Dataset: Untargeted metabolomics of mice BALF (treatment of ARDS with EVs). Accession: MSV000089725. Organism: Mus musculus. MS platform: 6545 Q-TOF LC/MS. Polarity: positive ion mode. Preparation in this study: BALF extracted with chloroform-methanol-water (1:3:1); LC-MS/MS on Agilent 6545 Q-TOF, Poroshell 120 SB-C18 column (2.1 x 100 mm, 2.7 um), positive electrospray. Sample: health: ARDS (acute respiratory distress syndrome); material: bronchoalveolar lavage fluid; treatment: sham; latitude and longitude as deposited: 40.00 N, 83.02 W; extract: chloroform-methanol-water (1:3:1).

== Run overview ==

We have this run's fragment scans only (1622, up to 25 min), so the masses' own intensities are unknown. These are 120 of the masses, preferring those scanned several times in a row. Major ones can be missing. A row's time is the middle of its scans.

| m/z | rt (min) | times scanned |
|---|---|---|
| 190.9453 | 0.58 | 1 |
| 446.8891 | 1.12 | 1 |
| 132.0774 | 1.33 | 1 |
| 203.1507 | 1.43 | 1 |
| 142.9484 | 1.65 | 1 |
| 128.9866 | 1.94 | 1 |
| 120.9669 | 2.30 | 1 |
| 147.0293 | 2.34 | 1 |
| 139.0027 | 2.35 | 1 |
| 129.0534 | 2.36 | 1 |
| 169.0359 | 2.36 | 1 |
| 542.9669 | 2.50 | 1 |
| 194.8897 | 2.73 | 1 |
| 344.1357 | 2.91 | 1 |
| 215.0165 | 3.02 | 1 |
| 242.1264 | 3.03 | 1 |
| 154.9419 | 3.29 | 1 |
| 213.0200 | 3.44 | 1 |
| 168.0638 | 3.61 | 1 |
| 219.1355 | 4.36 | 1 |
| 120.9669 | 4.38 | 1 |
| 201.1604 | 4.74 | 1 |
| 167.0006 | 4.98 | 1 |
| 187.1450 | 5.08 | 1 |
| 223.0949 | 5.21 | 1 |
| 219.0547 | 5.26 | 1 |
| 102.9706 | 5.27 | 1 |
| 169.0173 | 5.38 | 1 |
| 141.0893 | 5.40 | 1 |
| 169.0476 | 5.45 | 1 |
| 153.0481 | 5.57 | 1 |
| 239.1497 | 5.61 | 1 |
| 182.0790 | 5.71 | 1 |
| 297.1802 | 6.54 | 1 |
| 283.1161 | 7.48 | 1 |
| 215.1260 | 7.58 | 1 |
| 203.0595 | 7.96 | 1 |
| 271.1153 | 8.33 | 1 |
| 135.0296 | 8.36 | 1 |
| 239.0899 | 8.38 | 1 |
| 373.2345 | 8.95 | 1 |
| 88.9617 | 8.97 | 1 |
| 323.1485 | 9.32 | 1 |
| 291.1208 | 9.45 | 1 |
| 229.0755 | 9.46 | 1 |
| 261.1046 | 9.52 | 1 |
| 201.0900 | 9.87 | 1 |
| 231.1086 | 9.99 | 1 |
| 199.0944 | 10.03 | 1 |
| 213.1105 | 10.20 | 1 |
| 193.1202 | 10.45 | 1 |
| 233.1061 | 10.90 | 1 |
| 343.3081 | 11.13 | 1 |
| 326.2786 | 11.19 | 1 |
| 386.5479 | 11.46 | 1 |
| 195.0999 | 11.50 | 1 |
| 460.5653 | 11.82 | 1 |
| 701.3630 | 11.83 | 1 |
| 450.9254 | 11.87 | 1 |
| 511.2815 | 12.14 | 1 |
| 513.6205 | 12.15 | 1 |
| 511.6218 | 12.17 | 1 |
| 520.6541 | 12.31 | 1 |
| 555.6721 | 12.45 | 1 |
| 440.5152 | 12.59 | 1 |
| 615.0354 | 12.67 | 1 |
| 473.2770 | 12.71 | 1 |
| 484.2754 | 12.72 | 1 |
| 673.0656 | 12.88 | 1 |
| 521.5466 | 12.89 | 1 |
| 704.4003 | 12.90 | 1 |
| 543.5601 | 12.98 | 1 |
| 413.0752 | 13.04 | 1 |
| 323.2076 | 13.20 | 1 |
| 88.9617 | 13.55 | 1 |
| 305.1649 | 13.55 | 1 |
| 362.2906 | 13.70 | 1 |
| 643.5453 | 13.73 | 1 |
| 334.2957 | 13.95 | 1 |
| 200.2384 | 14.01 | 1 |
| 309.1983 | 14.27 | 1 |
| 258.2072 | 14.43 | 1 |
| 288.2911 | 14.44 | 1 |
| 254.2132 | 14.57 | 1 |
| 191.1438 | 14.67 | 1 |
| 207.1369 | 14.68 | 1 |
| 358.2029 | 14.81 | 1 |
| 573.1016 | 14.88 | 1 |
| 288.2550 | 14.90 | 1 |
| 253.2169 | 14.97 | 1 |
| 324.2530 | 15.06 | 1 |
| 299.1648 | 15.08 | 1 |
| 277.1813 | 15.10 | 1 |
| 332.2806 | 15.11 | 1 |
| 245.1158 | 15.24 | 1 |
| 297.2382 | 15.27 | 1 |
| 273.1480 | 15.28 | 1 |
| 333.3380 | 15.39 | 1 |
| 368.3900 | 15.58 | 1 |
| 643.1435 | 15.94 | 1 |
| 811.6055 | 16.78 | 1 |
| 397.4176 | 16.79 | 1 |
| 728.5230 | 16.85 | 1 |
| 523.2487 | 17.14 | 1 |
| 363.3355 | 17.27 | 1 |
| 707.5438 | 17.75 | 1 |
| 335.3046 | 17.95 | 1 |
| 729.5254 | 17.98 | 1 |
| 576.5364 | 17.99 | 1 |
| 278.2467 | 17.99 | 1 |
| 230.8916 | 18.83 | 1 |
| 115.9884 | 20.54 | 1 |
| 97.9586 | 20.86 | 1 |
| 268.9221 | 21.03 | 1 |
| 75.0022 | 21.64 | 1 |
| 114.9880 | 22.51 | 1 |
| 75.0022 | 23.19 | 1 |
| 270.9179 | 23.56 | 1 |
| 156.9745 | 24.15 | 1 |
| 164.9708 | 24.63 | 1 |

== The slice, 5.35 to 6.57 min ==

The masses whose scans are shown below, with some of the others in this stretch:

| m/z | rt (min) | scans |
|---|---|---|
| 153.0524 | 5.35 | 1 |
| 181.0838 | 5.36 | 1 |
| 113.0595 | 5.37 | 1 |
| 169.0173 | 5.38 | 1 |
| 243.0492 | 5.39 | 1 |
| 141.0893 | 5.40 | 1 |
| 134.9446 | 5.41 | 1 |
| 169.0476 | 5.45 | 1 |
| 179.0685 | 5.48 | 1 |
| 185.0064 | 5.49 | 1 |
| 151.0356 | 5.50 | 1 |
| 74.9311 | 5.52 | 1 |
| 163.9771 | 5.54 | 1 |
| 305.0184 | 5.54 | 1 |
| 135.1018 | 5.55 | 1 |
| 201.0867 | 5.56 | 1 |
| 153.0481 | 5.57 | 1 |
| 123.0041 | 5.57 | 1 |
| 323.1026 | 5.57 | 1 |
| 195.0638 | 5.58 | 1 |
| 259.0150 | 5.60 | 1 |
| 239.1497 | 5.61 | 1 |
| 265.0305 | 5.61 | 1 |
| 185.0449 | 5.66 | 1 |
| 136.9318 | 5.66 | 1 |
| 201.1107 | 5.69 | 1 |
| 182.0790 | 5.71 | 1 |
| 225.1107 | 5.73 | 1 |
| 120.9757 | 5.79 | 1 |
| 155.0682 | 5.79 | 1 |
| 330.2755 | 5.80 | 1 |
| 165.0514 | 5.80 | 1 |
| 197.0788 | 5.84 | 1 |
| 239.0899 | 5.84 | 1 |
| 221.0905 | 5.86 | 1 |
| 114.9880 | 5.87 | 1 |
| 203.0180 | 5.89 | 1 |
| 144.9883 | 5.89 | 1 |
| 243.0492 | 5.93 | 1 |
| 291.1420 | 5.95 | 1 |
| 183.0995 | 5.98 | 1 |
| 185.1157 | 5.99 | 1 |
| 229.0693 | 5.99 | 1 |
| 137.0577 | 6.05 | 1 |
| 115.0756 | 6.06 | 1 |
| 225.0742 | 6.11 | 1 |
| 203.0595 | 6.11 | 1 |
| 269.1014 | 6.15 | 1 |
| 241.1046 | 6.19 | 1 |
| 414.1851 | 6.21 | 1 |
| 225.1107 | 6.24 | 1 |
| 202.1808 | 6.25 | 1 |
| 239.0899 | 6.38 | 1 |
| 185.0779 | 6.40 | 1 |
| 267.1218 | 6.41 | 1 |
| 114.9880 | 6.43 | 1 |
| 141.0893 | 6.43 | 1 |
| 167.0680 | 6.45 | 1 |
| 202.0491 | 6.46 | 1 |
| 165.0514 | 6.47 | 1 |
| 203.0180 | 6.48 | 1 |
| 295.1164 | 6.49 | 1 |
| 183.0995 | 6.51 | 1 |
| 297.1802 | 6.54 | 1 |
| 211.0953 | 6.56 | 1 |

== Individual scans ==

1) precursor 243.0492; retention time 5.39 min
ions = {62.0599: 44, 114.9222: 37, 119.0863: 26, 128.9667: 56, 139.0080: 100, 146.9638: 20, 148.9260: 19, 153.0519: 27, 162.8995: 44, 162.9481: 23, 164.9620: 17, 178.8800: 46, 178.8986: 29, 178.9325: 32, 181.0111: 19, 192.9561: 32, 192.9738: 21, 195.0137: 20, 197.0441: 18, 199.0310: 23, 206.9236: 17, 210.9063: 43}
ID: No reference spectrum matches. Formula: undetermined.

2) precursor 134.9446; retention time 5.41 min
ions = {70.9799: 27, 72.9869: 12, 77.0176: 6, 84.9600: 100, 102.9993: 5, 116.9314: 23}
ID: Reads as inorganic or metal-containing ion.

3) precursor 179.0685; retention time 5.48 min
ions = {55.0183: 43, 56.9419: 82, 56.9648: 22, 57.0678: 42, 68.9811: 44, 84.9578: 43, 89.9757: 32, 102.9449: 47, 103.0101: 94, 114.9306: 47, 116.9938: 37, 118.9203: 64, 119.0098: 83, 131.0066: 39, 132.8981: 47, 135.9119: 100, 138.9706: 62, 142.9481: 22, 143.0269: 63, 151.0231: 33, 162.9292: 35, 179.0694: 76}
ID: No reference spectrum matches. Formula: undetermined.

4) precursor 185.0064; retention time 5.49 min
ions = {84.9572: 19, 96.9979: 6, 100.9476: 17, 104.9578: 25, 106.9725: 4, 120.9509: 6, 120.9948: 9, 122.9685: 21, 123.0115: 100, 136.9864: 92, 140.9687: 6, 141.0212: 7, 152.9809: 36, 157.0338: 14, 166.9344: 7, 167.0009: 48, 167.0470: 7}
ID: Reads as inorganic or metal-containing ion. This scan alone may not settle the call.

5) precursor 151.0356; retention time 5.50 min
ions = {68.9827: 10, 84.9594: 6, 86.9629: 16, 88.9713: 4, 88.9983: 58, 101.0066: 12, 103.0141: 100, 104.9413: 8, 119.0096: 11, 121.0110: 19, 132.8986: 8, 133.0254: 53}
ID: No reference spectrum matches. Formula: undetermined. Precursor loses H2O to 133.0254, CH4O to 119.0096.

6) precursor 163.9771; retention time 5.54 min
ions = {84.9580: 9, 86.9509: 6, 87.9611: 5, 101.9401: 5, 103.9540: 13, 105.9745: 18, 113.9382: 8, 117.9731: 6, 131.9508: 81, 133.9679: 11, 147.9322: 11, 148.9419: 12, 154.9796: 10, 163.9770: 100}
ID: Reads as inorganic or metal-containing ion.

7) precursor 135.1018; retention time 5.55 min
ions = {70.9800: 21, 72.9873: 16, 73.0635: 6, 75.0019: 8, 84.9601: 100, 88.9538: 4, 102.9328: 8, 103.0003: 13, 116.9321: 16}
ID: Ion formula probably C6H15O3+. Much of the strong signal is not assigned to this ion.

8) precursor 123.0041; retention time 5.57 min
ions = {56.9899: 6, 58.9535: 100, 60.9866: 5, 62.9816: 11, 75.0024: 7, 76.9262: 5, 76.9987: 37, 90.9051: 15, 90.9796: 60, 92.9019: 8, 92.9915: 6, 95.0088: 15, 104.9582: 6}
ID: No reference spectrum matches. Formula: undetermined. Precursor loses CO to 95.0088, CH2O2 to 76.9987, C2H4O2 to 62.9816.

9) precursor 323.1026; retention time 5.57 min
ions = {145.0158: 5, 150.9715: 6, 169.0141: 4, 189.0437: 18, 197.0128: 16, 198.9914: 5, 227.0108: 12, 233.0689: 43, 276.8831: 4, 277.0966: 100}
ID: Reads as metal adduct ion.

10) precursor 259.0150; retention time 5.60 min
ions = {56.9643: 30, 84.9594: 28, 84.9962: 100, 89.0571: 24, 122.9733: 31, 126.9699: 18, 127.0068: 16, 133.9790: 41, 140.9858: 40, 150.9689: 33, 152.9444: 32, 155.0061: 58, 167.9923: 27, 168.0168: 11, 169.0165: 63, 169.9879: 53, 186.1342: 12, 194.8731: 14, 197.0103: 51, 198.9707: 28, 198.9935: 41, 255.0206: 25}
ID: Ion formula probably C8H9ClN4O2P+.

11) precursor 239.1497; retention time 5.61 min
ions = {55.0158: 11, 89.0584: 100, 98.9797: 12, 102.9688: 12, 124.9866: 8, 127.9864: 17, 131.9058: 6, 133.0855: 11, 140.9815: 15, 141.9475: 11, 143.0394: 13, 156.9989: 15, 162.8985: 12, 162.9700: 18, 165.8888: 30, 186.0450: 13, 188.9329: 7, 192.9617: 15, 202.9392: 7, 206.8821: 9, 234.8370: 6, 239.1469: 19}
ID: Ion formula probably C10H23O6+. Much of the strong signal is not assigned to this ion.

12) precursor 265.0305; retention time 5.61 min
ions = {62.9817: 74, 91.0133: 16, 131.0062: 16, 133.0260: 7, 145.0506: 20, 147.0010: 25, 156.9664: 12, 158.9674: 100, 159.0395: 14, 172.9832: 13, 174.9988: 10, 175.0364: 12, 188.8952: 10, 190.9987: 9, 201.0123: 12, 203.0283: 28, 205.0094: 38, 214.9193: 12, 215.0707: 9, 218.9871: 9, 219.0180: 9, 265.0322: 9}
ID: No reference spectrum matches. Formula: undetermined. Precursor loses C2H4O2 to 205.0094, CH2O2 + H2O to 201.0123.

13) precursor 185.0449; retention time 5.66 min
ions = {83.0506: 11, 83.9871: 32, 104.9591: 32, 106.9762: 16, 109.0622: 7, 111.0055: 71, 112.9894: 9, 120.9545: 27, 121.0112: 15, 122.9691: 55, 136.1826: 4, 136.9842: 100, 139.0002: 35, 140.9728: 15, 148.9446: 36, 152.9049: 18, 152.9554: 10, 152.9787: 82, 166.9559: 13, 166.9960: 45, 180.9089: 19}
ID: Ion formula probably C8H9O5+. This ion alone may not settle the call. Much of the strong signal is not assigned to this ion.

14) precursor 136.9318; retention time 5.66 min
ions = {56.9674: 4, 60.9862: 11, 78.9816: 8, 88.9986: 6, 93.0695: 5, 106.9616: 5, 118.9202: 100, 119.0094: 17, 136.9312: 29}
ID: Reads as inorganic or metal-containing ion.

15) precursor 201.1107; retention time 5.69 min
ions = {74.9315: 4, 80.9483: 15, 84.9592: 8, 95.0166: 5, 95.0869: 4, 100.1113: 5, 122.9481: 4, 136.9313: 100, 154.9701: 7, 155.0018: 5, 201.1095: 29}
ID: Reads as inorganic or metal-containing ion.

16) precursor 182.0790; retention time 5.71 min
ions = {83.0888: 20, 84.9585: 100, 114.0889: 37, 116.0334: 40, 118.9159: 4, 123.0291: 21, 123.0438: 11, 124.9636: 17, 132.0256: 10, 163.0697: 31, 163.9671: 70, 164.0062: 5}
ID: The ion is C7H13NNaO3+. This ion alone may not settle the call. Much of the strong signal is not assigned to this ion.

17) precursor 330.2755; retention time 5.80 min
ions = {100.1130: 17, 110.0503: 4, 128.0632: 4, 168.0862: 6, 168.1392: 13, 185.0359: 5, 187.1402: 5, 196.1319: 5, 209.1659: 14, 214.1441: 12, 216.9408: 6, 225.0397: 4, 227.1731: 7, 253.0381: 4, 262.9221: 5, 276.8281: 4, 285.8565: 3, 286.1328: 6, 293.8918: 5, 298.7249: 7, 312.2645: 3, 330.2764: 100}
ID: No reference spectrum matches. Formula candidates: C17H36N3O3+ 0.37. Precursor loses H2O to 312.2645.

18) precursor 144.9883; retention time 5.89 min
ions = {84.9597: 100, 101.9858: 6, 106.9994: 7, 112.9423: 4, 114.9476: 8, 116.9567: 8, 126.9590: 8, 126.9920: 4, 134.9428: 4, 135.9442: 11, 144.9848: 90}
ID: Reads as inorganic or metal-containing ion.

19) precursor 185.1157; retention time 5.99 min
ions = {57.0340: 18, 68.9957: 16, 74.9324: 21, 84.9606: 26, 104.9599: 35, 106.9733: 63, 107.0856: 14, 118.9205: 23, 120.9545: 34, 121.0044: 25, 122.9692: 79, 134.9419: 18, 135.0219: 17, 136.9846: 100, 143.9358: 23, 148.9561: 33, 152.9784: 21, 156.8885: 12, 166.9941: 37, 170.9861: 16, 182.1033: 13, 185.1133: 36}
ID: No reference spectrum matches. Formula: undetermined.

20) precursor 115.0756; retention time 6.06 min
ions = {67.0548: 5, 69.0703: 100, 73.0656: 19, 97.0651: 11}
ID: C6H11O2+; most likely C6H10O2 as [M+H]+. No structure assigned. Likely class: Lactones.
Candidates for C6H10O2 [M+H]+, with the chance of each: Caprolactone, O=C1CCCCCO1 (0.38); 5-Hexanolide, CC1CCCC(=O)O1 (0.07); Gamma-Caprolactone, CCC1CCC(=O)O1 (0.05); none of these (0.50)
Annotated peaks: 67.0548 C5H7+ loss of CH4O2; 69.0703 C5H9+ loss of CH2O2; 73.0656 C4H9O+ loss of C2H2O; 97.0651 C6H9O+ loss of H2O

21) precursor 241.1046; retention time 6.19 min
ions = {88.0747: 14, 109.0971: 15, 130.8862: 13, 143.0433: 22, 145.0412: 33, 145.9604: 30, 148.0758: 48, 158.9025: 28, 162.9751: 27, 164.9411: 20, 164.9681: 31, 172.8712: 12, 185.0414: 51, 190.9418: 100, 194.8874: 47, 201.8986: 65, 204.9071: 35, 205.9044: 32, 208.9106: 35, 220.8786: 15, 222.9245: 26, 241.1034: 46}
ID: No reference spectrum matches. Formula: undetermined. Precursor loses C4H8 to 185.0414.

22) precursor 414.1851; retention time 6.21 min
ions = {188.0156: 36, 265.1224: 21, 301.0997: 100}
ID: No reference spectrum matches. Formula candidates: C22H28N3O3S+ 0.48.

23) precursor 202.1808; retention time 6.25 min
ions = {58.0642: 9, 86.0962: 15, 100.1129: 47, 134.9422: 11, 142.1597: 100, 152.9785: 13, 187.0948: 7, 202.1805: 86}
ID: C11H24NO2+; most likely C11H23NO2 as [M+H]+. No structure assigned. Likely class: Carboxylic acids and derivatives.
Annotated peaks: 58.0642 C3H8N+ loss of C8H16O2; 86.0962 C5H12N+ loss of C6H12O2; 100.1129 C6H14N+ loss of C5H10O2; 142.1597 C9H20N+ loss of C2H4O2; 202.1805 C11H24NO2+ (precursor)

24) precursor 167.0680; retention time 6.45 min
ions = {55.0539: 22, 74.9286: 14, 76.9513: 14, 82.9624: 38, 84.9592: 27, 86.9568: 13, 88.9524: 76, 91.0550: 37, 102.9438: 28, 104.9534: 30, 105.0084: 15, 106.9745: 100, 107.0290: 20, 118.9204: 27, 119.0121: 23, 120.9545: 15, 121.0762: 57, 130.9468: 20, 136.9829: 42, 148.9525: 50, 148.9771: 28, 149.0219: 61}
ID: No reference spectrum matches. Formula: undetermined.

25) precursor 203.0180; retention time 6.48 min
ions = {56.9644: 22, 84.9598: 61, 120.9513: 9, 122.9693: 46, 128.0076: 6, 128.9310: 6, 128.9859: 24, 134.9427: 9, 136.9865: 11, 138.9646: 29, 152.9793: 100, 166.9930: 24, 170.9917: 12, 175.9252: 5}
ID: Reads as inorganic or metal-containing ion.

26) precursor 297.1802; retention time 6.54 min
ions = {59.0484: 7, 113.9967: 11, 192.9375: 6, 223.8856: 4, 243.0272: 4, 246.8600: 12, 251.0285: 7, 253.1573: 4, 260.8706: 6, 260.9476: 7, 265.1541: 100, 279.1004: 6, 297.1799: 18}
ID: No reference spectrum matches. Formula: undetermined. Precursor loses CH4O to 265.1541.

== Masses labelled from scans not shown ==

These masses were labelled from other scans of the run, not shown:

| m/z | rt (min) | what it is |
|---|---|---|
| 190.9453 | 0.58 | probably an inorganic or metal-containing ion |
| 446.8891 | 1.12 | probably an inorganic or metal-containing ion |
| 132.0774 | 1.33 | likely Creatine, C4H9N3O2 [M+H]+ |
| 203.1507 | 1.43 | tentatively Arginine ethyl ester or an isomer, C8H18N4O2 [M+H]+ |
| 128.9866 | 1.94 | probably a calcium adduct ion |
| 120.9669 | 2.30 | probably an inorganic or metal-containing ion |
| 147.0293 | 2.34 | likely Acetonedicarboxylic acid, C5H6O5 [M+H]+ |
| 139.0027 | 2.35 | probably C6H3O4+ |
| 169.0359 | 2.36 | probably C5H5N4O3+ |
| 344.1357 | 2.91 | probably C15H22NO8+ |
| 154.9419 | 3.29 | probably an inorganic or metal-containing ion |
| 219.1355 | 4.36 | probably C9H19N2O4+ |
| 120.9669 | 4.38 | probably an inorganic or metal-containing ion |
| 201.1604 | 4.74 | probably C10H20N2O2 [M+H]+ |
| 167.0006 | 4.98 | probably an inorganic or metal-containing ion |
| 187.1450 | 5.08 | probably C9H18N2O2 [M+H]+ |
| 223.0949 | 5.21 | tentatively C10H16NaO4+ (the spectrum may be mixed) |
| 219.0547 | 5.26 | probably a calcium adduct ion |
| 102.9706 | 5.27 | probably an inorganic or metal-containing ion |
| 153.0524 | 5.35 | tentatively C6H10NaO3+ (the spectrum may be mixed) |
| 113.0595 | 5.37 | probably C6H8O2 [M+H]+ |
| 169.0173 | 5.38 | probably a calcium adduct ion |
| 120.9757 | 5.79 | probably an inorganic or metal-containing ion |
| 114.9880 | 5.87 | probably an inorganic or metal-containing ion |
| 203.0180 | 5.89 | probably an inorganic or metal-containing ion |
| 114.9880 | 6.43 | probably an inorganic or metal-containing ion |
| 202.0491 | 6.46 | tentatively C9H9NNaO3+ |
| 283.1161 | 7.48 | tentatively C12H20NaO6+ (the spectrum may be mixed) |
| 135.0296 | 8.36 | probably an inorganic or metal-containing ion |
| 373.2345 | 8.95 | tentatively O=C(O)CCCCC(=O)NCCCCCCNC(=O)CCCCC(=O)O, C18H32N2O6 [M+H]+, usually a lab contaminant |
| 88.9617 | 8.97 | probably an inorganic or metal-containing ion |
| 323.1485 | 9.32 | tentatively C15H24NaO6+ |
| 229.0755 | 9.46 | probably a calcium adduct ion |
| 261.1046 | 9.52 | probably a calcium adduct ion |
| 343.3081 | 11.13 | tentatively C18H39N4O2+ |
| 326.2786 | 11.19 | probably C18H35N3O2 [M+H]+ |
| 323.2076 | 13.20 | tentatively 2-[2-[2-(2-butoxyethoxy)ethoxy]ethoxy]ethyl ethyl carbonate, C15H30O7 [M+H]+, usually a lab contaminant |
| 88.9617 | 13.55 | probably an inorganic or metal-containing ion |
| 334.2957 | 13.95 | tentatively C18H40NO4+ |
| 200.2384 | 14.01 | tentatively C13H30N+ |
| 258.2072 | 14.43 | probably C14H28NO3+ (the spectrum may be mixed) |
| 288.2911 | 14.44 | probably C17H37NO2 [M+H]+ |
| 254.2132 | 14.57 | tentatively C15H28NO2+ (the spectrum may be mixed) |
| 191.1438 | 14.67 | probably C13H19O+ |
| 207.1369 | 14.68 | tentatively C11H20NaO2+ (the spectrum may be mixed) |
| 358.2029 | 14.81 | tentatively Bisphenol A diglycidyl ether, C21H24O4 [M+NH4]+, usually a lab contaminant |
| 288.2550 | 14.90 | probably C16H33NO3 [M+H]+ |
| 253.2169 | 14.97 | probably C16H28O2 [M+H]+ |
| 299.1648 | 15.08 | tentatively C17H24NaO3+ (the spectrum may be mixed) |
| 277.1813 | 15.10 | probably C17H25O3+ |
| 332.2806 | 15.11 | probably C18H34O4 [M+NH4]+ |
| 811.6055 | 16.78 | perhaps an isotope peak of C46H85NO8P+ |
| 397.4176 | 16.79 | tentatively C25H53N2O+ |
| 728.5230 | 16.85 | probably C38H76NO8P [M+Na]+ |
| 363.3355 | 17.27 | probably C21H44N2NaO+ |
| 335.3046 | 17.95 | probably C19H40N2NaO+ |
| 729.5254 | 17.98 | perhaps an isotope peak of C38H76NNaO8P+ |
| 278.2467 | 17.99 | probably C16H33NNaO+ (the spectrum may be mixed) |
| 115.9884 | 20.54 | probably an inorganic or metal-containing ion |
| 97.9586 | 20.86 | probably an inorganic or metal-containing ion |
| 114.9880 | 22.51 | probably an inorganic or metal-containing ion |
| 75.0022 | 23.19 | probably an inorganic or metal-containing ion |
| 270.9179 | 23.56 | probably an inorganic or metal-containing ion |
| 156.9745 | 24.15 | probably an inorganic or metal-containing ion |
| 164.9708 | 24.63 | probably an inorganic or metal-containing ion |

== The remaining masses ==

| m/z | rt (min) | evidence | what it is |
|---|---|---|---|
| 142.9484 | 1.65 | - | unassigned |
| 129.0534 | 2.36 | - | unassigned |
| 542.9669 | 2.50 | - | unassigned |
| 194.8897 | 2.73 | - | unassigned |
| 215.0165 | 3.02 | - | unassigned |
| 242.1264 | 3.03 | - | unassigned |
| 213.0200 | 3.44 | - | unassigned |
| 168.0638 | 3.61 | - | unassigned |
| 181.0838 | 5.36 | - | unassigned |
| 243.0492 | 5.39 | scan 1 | unassigned |
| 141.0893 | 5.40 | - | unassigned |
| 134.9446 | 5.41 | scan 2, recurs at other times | probably an inorganic or metal-containing ion (perhaps background, or a peak's tail) |
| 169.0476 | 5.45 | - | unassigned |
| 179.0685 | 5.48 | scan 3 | unassigned |
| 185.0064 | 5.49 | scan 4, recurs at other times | probably an inorganic or metal-containing ion (perhaps background, or a peak's tail) |
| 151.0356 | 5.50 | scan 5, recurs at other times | unassigned (perhaps background, or a peak's tail) |
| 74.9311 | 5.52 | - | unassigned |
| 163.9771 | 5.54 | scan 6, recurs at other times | probably an inorganic or metal-containing ion (perhaps background, or a peak's tail) |
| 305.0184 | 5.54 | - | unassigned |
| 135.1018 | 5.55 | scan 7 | tentatively C6H15O3+ (the spectrum may be mixed) |
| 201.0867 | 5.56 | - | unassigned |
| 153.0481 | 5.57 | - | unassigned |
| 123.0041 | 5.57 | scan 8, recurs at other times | unassigned (perhaps background, or a peak's tail) |
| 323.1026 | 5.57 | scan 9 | probably a metal adduct ion |
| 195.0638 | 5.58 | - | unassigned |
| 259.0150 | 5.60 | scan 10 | tentatively C8H9ClN4O2P+ |
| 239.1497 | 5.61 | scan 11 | tentatively C10H23O6+ (the spectrum may be mixed) |
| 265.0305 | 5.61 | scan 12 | unassigned |
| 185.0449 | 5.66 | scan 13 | tentatively C8H9O5+ (the spectrum may be mixed) |
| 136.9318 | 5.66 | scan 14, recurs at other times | probably an inorganic or metal-containing ion (perhaps background, or a peak's tail) |
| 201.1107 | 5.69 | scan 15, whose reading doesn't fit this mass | unassigned |
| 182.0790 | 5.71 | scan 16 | probably C7H13NNaO3+ (the spectrum may be mixed) |
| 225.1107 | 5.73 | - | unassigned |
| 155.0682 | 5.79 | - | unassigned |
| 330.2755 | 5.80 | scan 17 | unassigned |
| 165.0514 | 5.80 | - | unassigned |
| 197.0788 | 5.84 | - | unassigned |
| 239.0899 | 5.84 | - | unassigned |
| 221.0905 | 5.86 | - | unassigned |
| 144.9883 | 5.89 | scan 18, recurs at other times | probably an inorganic or metal-containing ion (perhaps background, or a peak's tail) |
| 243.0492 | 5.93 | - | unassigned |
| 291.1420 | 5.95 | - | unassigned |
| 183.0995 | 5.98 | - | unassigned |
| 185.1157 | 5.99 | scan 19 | unassigned |
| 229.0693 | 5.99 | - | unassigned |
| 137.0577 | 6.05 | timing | probably [M+Na]+ of the molecule that gives 115.0756 (C6H10O2) |
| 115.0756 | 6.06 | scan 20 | probably C6H10O2 [M+H]+ |
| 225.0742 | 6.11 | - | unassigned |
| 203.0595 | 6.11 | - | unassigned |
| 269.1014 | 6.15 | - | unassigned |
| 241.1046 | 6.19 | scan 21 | unassigned |
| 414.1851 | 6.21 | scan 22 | unassigned |
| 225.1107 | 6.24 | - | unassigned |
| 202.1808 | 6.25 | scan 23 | probably C11H23NO2 [M+H]+ |
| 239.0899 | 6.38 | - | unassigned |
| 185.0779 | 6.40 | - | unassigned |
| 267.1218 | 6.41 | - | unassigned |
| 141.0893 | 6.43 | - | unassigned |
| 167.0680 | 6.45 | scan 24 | unassigned |
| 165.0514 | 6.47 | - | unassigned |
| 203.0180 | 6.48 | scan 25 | probably an inorganic or metal-containing ion |
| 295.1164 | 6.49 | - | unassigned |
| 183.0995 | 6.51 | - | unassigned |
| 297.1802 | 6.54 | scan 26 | unassigned |
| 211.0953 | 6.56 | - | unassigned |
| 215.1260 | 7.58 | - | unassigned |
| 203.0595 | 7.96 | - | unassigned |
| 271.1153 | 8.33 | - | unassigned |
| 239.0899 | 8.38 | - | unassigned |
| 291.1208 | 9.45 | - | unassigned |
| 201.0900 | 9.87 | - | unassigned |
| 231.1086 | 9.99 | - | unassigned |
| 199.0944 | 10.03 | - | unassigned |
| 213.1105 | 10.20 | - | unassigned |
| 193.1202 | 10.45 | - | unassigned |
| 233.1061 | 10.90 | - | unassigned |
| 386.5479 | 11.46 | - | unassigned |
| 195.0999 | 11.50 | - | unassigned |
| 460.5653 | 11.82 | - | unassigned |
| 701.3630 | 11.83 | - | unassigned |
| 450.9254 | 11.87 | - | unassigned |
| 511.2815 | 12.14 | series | probably a PEG-type polymer or detergent, in a series 44.026 Da apart in neutral mass |
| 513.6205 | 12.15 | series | probably a PEG-type polymer or detergent, in a series 44.026 Da apart in neutral mass |
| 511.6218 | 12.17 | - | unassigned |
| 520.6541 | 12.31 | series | probably a PEG-type polymer or detergent, in a series 44.026 Da apart in neutral mass |
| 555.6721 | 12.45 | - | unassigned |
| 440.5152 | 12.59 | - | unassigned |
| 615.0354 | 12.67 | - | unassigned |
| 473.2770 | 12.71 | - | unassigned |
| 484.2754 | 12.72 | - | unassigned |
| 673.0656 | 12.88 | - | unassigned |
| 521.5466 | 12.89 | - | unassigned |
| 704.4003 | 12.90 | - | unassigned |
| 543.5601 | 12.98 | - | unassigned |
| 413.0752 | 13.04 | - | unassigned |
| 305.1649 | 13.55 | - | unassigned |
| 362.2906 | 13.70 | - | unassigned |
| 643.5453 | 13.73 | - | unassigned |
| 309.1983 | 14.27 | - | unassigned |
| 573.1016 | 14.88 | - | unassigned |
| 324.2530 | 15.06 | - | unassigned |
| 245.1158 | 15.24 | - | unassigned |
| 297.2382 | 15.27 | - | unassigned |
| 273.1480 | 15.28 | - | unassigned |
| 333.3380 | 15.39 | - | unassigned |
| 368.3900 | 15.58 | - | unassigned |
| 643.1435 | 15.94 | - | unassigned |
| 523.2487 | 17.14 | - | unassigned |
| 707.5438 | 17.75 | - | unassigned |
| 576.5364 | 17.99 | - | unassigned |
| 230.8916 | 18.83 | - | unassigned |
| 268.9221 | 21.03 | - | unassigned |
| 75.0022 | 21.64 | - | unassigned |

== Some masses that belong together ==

- At 6.06 min, 2 masses probably come from one molecule, C6H10O2: 115.0756 [M+H]+ and 137.0577 [M+Na]+.